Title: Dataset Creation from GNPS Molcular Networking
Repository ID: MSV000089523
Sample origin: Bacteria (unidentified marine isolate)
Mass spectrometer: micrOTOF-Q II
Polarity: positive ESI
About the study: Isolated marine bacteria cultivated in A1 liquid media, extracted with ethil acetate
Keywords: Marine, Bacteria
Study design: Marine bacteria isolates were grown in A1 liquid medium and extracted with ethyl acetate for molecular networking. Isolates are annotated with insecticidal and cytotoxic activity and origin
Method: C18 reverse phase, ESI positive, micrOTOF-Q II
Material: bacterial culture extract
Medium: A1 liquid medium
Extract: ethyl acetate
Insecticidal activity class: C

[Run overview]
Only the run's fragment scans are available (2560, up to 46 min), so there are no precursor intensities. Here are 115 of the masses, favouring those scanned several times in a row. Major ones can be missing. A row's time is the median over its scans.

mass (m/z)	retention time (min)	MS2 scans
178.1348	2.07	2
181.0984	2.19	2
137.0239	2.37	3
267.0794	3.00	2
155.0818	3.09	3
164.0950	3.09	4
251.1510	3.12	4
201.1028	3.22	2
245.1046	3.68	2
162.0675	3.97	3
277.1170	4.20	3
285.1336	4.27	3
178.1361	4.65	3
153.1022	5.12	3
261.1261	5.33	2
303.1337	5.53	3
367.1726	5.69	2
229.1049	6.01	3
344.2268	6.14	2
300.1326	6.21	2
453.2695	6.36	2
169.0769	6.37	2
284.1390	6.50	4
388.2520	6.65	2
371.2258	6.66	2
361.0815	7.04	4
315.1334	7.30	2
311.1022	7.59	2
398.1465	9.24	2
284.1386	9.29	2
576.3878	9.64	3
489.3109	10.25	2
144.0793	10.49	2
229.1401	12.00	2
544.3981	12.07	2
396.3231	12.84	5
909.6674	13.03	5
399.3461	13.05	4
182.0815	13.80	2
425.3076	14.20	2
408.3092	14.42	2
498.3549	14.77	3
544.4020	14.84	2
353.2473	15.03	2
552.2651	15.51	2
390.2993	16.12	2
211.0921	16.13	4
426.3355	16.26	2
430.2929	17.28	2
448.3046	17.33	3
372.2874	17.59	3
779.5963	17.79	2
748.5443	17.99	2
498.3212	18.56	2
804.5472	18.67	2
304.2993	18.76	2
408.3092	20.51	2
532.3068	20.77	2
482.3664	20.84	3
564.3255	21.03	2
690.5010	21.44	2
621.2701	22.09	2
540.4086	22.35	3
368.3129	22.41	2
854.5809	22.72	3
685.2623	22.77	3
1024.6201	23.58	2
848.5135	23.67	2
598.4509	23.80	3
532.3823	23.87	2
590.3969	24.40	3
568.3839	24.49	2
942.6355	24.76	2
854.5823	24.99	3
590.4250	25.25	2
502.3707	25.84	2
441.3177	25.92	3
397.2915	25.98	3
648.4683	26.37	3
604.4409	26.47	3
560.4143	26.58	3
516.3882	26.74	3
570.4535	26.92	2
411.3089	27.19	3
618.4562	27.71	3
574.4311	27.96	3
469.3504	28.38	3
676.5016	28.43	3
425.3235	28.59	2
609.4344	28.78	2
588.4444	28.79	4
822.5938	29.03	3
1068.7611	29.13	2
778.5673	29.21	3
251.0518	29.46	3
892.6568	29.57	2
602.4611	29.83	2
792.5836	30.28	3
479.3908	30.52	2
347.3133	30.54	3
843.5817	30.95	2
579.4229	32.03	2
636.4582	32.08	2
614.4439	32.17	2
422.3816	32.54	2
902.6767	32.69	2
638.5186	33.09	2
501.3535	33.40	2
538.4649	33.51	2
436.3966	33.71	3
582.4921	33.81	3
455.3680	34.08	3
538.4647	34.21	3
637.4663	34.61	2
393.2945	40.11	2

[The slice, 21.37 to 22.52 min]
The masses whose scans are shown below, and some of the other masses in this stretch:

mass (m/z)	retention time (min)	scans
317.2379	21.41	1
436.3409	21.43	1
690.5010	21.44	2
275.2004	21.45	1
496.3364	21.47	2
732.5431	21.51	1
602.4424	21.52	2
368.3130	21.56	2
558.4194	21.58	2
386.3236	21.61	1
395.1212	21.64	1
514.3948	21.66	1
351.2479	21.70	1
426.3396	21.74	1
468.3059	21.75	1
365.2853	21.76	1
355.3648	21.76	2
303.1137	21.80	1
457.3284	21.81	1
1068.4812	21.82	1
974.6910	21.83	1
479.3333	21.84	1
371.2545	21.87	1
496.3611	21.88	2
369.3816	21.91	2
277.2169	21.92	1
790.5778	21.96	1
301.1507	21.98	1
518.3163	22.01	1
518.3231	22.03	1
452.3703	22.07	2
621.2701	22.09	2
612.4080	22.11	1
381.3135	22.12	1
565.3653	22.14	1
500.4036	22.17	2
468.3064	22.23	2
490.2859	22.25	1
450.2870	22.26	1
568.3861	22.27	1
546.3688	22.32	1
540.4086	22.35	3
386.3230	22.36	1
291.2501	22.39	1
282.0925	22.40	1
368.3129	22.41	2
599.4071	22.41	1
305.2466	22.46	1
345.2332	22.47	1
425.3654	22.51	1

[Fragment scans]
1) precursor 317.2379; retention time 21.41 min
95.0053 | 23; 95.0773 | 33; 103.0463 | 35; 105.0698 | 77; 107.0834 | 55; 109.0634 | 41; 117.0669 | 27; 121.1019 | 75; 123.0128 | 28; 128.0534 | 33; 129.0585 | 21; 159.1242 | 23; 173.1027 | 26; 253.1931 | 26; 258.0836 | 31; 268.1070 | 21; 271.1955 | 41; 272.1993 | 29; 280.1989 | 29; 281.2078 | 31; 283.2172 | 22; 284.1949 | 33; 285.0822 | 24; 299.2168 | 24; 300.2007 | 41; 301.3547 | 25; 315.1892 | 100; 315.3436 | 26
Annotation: Precursor loses C2H6O to 271.1955.

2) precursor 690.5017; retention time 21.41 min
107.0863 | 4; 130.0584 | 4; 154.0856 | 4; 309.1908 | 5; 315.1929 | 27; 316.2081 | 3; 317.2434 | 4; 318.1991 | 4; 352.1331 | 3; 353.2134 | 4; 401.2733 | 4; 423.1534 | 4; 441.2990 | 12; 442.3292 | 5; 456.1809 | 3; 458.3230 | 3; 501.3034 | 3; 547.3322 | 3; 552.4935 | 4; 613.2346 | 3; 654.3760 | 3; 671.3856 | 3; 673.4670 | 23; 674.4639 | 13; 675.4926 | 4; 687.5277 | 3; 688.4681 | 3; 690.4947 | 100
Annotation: Precursor loses NH3 to 673.4670. Small ions: 107.0863 C8H11+.

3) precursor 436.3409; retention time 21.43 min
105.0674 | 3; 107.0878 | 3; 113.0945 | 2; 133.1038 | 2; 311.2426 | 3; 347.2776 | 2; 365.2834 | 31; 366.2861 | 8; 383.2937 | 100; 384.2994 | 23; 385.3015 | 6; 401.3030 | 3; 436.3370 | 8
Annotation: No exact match. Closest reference: ChenoDeoxyCholic acid, CC(CCC(=O)O)C1CCC2C3C(O)CC4CC(O)CCC4(C)C3CCC12C ([M+NH4]+ 410.3265), shifted by +26.0157 (+C2H2). Formula C26H42O4, [M+NH4]+. Treat the relationship as a lead only.
Peak formulas, by exact mass:
  m/z 365.2834 C26H37O+
  m/z 383.2937 C26H39O2+ (loss of 2 H2O + NH3)
  m/z 401.3030 C26H41O3+ (loss of H2O + NH3)
  m/z 436.3370 C26H46NO4+ (precursor)

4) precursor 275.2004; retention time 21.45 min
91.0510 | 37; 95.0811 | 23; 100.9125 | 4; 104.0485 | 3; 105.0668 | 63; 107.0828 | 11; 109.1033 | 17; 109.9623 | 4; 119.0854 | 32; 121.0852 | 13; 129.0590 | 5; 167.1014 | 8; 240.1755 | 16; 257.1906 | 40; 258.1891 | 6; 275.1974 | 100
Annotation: Precursor loses H2O to 257.1906. Small ions: 119.0854 C9H11+.

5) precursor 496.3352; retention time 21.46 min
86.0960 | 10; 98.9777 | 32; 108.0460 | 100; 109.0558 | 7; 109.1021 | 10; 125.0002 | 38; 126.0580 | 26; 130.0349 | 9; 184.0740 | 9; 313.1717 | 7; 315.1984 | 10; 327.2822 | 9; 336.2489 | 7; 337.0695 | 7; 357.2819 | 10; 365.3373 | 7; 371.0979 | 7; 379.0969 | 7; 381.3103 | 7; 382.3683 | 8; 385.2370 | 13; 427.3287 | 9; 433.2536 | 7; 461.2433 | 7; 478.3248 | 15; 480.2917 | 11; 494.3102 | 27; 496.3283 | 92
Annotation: Precursor loses H2O to 478.3248. Small ions: 109.1021 C8H13+, 86.0960 C5H12N+.

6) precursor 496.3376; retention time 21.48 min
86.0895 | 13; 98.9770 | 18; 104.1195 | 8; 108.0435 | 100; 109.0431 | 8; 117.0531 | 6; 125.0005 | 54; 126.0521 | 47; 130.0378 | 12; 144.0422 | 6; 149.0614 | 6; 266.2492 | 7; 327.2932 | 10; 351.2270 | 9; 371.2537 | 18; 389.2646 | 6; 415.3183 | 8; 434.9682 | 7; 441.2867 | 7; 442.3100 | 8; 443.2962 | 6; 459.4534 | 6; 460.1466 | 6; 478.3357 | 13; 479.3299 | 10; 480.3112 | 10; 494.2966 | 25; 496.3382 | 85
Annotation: Small ions: 117.0531 C5H9O3+, 104.1195 C4H14N3+.

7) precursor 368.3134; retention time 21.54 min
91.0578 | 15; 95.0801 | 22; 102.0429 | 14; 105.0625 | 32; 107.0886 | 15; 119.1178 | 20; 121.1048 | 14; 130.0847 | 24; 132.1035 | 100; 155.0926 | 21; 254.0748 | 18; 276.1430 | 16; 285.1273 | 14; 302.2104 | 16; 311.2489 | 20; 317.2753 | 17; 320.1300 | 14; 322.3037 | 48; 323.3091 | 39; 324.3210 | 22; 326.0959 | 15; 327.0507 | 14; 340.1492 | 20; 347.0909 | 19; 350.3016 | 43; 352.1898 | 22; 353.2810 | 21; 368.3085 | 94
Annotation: Precursor loses H2O to 350.3016, CO2 to 324.3210, CH2O2 to 322.3037. Small ions: 119.1178 C5H15N2O+.

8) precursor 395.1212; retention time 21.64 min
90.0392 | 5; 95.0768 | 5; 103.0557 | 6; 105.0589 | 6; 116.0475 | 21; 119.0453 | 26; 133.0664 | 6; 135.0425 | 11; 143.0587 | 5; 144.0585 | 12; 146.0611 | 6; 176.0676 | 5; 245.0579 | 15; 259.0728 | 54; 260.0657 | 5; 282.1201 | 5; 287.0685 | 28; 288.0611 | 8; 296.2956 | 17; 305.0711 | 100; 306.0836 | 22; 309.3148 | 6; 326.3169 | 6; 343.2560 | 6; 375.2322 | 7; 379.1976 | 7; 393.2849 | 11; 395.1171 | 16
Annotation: Tentative formulas, best first: C19H18F3N2O4+ 0.37.

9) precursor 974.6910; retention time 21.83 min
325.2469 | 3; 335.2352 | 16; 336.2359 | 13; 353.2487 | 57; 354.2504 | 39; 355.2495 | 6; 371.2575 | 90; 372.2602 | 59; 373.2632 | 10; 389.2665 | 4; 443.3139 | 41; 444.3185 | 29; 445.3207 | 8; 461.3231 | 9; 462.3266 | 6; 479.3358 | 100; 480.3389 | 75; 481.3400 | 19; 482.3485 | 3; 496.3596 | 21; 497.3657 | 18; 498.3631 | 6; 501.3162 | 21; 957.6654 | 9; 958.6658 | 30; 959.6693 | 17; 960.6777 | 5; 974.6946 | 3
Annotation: C56H96NO12+; most likely C28H46O6 as [2M+NH4]+. No structure assigned. Estimated probability 0.90. Class: Steroids and steroid derivatives. This ion alone may not settle the call.
Peak formulas, by exact mass:
  m/z 335.2352 C24H31O+
  m/z 336.2359 C16H34NO6+
  m/z 354.2504 C16H36NO7+
  m/z 371.2575 C24H35O3+
  m/z 389.2665 C24H37O4+
  m/z 443.3139 C28H43O4+
  m/z 479.3358 C28H47O6+
  m/z 957.6654 C56H93O12+ (loss of NH3)
  m/z 958.6658 C55H92NO12+ (loss of CH4)
  m/z 960.6777 C55H94NO12+ (loss of CH2)
  m/z 974.6946 C56H96NO12+ (precursor)

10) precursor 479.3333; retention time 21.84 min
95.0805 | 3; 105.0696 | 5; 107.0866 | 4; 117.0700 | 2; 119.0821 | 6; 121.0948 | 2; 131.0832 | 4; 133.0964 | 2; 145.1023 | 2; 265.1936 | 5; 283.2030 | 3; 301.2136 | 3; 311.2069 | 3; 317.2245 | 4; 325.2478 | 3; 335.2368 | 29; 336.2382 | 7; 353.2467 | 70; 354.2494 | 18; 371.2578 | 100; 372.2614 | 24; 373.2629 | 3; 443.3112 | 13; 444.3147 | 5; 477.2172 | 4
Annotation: Comes out with scan 9, and together they fit one molecule, C28H46O6, as [2M+NH4]+ there and [M+H]+ here. That would make the ion C28H47O6+.

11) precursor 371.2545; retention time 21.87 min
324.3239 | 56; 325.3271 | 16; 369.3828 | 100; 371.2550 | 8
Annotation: Ion formula probably C24H35O3+. May be an in-source fragment. Some main peaks are unassigned, so the spectrum may be mixed.

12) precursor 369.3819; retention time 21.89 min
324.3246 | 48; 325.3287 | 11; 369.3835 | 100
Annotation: Likely Stearamidopropyl dimethylamine, CCCCCCCCCCCCCCCCCC(=O)NCCCN(C)C or a close isomer (C23H48N2O, [M+H]+). Estimated probability 0.80. Class: Fatty Acyls.
Peak formulas, by exact mass:
  m/z 324.3246 C21H42NO+ (loss of C2H7N)
  m/z 369.3835 C23H49N2O+ (precursor)

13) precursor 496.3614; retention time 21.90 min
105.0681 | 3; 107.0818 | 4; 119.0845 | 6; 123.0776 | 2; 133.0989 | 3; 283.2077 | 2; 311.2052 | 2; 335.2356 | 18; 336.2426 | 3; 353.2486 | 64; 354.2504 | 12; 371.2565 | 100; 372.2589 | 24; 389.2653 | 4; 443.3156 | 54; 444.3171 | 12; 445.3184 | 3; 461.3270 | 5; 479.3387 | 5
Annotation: Appears at about the same time as scan 9, and together they fit one molecule, C28H46O6, as [2M+NH4]+ there and [M+NH4]+ here. That would make the ion C28H50NO6+.

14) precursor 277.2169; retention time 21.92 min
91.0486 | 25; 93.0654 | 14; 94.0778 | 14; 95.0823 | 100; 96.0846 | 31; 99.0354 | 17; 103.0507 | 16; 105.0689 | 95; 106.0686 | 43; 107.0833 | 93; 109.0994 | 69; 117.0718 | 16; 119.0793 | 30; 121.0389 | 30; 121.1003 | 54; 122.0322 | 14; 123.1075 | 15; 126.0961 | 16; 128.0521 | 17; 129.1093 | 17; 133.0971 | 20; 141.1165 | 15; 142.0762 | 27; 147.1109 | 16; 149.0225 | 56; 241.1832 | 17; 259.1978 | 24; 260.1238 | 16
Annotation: No confident match or formula.

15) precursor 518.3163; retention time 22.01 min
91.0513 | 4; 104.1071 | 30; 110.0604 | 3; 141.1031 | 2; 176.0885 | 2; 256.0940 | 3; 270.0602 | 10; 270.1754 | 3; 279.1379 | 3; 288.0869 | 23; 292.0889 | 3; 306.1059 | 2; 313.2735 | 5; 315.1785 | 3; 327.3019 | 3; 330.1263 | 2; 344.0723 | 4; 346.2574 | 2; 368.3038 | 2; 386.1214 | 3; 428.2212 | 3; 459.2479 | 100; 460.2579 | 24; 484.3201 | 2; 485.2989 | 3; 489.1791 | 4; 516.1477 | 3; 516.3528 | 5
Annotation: Likely the lipid LPC 16:0 (C24H50NO7P, [M+Na]+). A better scan would help confirm this. Estimated probability 0.83.
Peak formulas, by exact mass:
  m/z 104.1071 C5H14NO+
  m/z 313.2735 C19H37O3+
  m/z 459.2479 C21H41NaO7P+ (loss of C3H9N)

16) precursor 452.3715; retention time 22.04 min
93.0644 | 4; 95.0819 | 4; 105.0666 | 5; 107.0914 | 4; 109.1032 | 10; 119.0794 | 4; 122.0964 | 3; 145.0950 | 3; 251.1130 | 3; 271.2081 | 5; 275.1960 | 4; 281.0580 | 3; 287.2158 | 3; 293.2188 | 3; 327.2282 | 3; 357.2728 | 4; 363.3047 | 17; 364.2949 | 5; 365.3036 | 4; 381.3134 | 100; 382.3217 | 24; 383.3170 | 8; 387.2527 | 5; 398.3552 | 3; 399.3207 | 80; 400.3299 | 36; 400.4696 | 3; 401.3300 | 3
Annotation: Ion formula probably C27H50NO4+. Estimated probability 0.66.
Peak formulas, by exact mass:
  m/z 363.3047 C27H39+
  m/z 365.3036 C23H41O3+ (loss of C4H9NO)
  m/z 381.3134 C27H41O+
  m/z 399.3207 C27H43O2+ (loss of 2 H2O + NH3)
Candidates for C27H46O4 [M+NH4]+, with the chance of each:
  7alpha,12alpha,24-trihydroxy-5beta-cholestan-3-one, CC(C)C(O)CCC(C)C1CCC2C3C(O)CC4CC(=O)CCC4(C)C3CC(O)C12C (0.04)
  5alpha-Cholest-25-ene-3alpha,7alpha,12alpha,26-tetrol, CC(=CO)CCCC(C)C1CCC2C3C(O)CC4CC(O)CCC4(C)C3CC(O)C12C (0.04)
  3alpha,12alpha,25-Trihydroxy-5beta-cholestan-7-one, CC(CCCC(C)(C)O)C1CCC2C3C(=O)CC4CC(O)CCC4(C)C3CC(O)C12C (0.03)
  not listed (0.89)

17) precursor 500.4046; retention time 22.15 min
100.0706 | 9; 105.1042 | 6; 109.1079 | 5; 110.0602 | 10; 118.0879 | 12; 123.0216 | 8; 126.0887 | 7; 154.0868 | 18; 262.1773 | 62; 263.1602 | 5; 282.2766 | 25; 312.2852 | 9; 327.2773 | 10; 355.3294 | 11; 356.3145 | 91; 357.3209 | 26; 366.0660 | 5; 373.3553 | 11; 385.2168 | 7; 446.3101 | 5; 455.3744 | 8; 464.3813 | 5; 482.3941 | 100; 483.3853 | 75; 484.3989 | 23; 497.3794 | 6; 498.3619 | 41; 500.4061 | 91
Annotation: Tentative formulas, best first: C32H54NO3+ 0.55. If C32H54NO3+: peaks explained: 483.3853 C32H51O3+, 482.3941 C32H52NO2+, 464.3813 C32H50NO+, 356.3145 C21H42NO3+, 312.2852 C19H38NO2+, 282.2766 C18H36NO+, 263.1602 C16H23O3+, 262.1773 C16H24NO2+, 154.0868 C8H12NO2+, 110.0602 C6H8NO+. Precursor loses H2O to 482.3941.

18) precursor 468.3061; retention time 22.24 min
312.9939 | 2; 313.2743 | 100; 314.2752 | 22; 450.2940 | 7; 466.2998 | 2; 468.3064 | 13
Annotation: Composition C22H47NO7P+; not identified further. Estimated probability 0.99. Class: Glycerophospholipids.
Peak formulas, by exact mass:
  m/z 313.2743 C19H37O3+
  m/z 450.2940 C22H45NO6P+ (loss of H2O)

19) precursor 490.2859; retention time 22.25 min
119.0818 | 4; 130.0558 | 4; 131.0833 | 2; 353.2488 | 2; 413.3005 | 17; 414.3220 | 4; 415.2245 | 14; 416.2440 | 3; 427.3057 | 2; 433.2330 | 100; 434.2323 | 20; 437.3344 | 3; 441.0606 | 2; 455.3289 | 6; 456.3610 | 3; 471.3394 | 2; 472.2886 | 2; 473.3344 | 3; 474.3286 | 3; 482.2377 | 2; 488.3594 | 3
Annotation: Likely the lipid LPE 17:0 (C22H46NO7P, [M+Na]+). This ion alone may not settle the call. Estimated probability 0.74.
Peak formulas, by exact mass:
  m/z 413.3005 C20H46O6P+ (loss of C2NNaO)
  m/z 433.2330 C19H39NaO7P+ (loss of C3H7N)

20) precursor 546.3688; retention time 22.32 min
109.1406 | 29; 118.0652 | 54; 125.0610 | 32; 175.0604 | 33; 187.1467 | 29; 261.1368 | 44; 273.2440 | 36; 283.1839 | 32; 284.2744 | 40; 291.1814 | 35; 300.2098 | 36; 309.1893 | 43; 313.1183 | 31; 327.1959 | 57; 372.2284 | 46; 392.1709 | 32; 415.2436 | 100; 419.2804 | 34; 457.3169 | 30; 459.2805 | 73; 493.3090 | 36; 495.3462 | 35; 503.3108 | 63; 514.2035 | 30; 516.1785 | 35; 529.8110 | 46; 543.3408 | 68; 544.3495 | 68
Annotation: Small ions: 125.0610 C7H9O2+.

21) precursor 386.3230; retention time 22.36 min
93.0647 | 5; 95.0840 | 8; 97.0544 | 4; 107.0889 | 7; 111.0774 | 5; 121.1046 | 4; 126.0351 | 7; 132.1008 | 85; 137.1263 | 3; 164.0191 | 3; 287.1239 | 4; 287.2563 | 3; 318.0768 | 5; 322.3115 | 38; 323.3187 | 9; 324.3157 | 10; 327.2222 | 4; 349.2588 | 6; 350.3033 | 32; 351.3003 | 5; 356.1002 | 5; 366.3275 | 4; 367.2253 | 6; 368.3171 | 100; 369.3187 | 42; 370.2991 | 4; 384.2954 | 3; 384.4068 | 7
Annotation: Composition C22H44NO4+; not identified further. Estimated probability 1.00. Class: Carboxylic acids and derivatives.
Peak formulas, by exact mass:
  m/z 95.0840 C7H11+
  m/z 132.1008 C6H14NO2+
  m/z 322.3115 C21H40NO+ (loss of CH2O2 + H2O)
  m/z 350.3033 C22H40NO2+ (loss of 2 H2O)
  m/z 368.3171 C22H42NO3+ (loss of H2O)

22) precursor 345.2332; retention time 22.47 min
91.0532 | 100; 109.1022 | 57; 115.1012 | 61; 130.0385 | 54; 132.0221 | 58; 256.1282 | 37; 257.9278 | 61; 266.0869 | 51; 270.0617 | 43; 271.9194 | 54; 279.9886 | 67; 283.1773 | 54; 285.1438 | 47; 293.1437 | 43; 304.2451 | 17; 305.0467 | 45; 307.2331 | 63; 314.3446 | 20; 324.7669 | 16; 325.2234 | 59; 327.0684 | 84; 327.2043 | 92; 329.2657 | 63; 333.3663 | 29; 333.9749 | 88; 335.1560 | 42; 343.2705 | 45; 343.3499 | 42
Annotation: Precursor loses HF to 325.2234. Small ions: 109.1022 C8H13+.

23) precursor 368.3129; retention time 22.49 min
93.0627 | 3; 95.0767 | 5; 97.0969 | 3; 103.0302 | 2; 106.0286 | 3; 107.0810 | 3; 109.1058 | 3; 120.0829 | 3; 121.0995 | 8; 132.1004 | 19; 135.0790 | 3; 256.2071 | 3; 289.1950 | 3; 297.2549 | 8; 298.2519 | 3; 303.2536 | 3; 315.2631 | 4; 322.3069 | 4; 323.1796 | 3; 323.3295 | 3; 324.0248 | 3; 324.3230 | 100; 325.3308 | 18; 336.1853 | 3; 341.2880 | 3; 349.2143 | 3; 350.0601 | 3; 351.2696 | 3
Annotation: Tentative formulas, best first: C22H42NO3+ 0.52. Top candidate: [M+H]+ of C22H41NO3. If C22H42NO3+: fragments: 324.3230 C21H42NO+, 297.2549 C22H33+, 132.1004 C6H14NO2+, 121.0995 C9H13+. Precursor loses CO2 to 324.3230.

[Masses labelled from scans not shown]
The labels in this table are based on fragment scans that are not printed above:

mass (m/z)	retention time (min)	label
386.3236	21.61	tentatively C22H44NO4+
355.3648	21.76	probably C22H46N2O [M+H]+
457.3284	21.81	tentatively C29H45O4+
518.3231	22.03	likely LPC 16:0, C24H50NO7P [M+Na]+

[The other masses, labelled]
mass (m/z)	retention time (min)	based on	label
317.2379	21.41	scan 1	unknown
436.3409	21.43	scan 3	probably C26H42O4 [M+NH4]+
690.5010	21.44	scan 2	unknown
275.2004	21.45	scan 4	unknown
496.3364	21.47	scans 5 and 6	unknown
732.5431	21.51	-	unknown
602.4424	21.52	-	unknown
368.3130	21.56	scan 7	unknown
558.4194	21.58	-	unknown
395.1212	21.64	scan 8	unknown
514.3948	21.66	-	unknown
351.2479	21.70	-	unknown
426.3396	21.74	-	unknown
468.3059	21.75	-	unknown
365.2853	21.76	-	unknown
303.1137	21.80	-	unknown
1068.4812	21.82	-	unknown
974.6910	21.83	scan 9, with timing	probably [2M+NH4]+ of the molecule that gives 479.3333 (C28H46O6)
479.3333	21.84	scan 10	probably C28H46O6 [M+H]+ (the spectrum may be mixed)
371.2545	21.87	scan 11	tentatively C24H35O3+ (the spectrum may be mixed)
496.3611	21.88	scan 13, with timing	probably [M+NH4]+ of the molecule that gives 479.3333 (C28H46O6)
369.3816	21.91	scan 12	likely Stearamidopropyl dimethylamine or an isomer, C23H48N2O [M+H]+, usually a lab contaminant
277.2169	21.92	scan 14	unknown
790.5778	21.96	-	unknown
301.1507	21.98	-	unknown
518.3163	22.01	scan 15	likely LPC 16:0, C24H50NO7P [M+Na]+
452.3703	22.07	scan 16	tentatively C27H50NO4+
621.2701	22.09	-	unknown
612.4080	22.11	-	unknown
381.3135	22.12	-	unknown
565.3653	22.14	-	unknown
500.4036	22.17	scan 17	unknown
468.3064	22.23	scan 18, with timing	probably [M+H]+ of the molecule that gives 490.2859 (likely LPE 17:0)
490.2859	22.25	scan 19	likely LPE 17:0, C22H46NO7P [M+Na]+
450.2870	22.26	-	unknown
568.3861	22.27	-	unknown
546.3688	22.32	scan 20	unknown
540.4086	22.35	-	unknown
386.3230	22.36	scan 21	C22H44NO4+
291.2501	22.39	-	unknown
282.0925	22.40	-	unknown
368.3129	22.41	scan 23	unknown
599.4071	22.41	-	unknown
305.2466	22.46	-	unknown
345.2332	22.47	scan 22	unknown
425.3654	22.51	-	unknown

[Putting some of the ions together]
- At 21.84 min, 3 masses probably come from one molecule, C28H46O6: 479.3333 [M+H]+, 496.3611 [M+NH4]+ and 974.6910 [2M+NH4]+.
- At 22.25 min, 2 masses probably come from one molecule, likely LPE 17:0 (C22H46NO7P): 490.2859 [M+Na]+ and 468.3064 [M+H]+.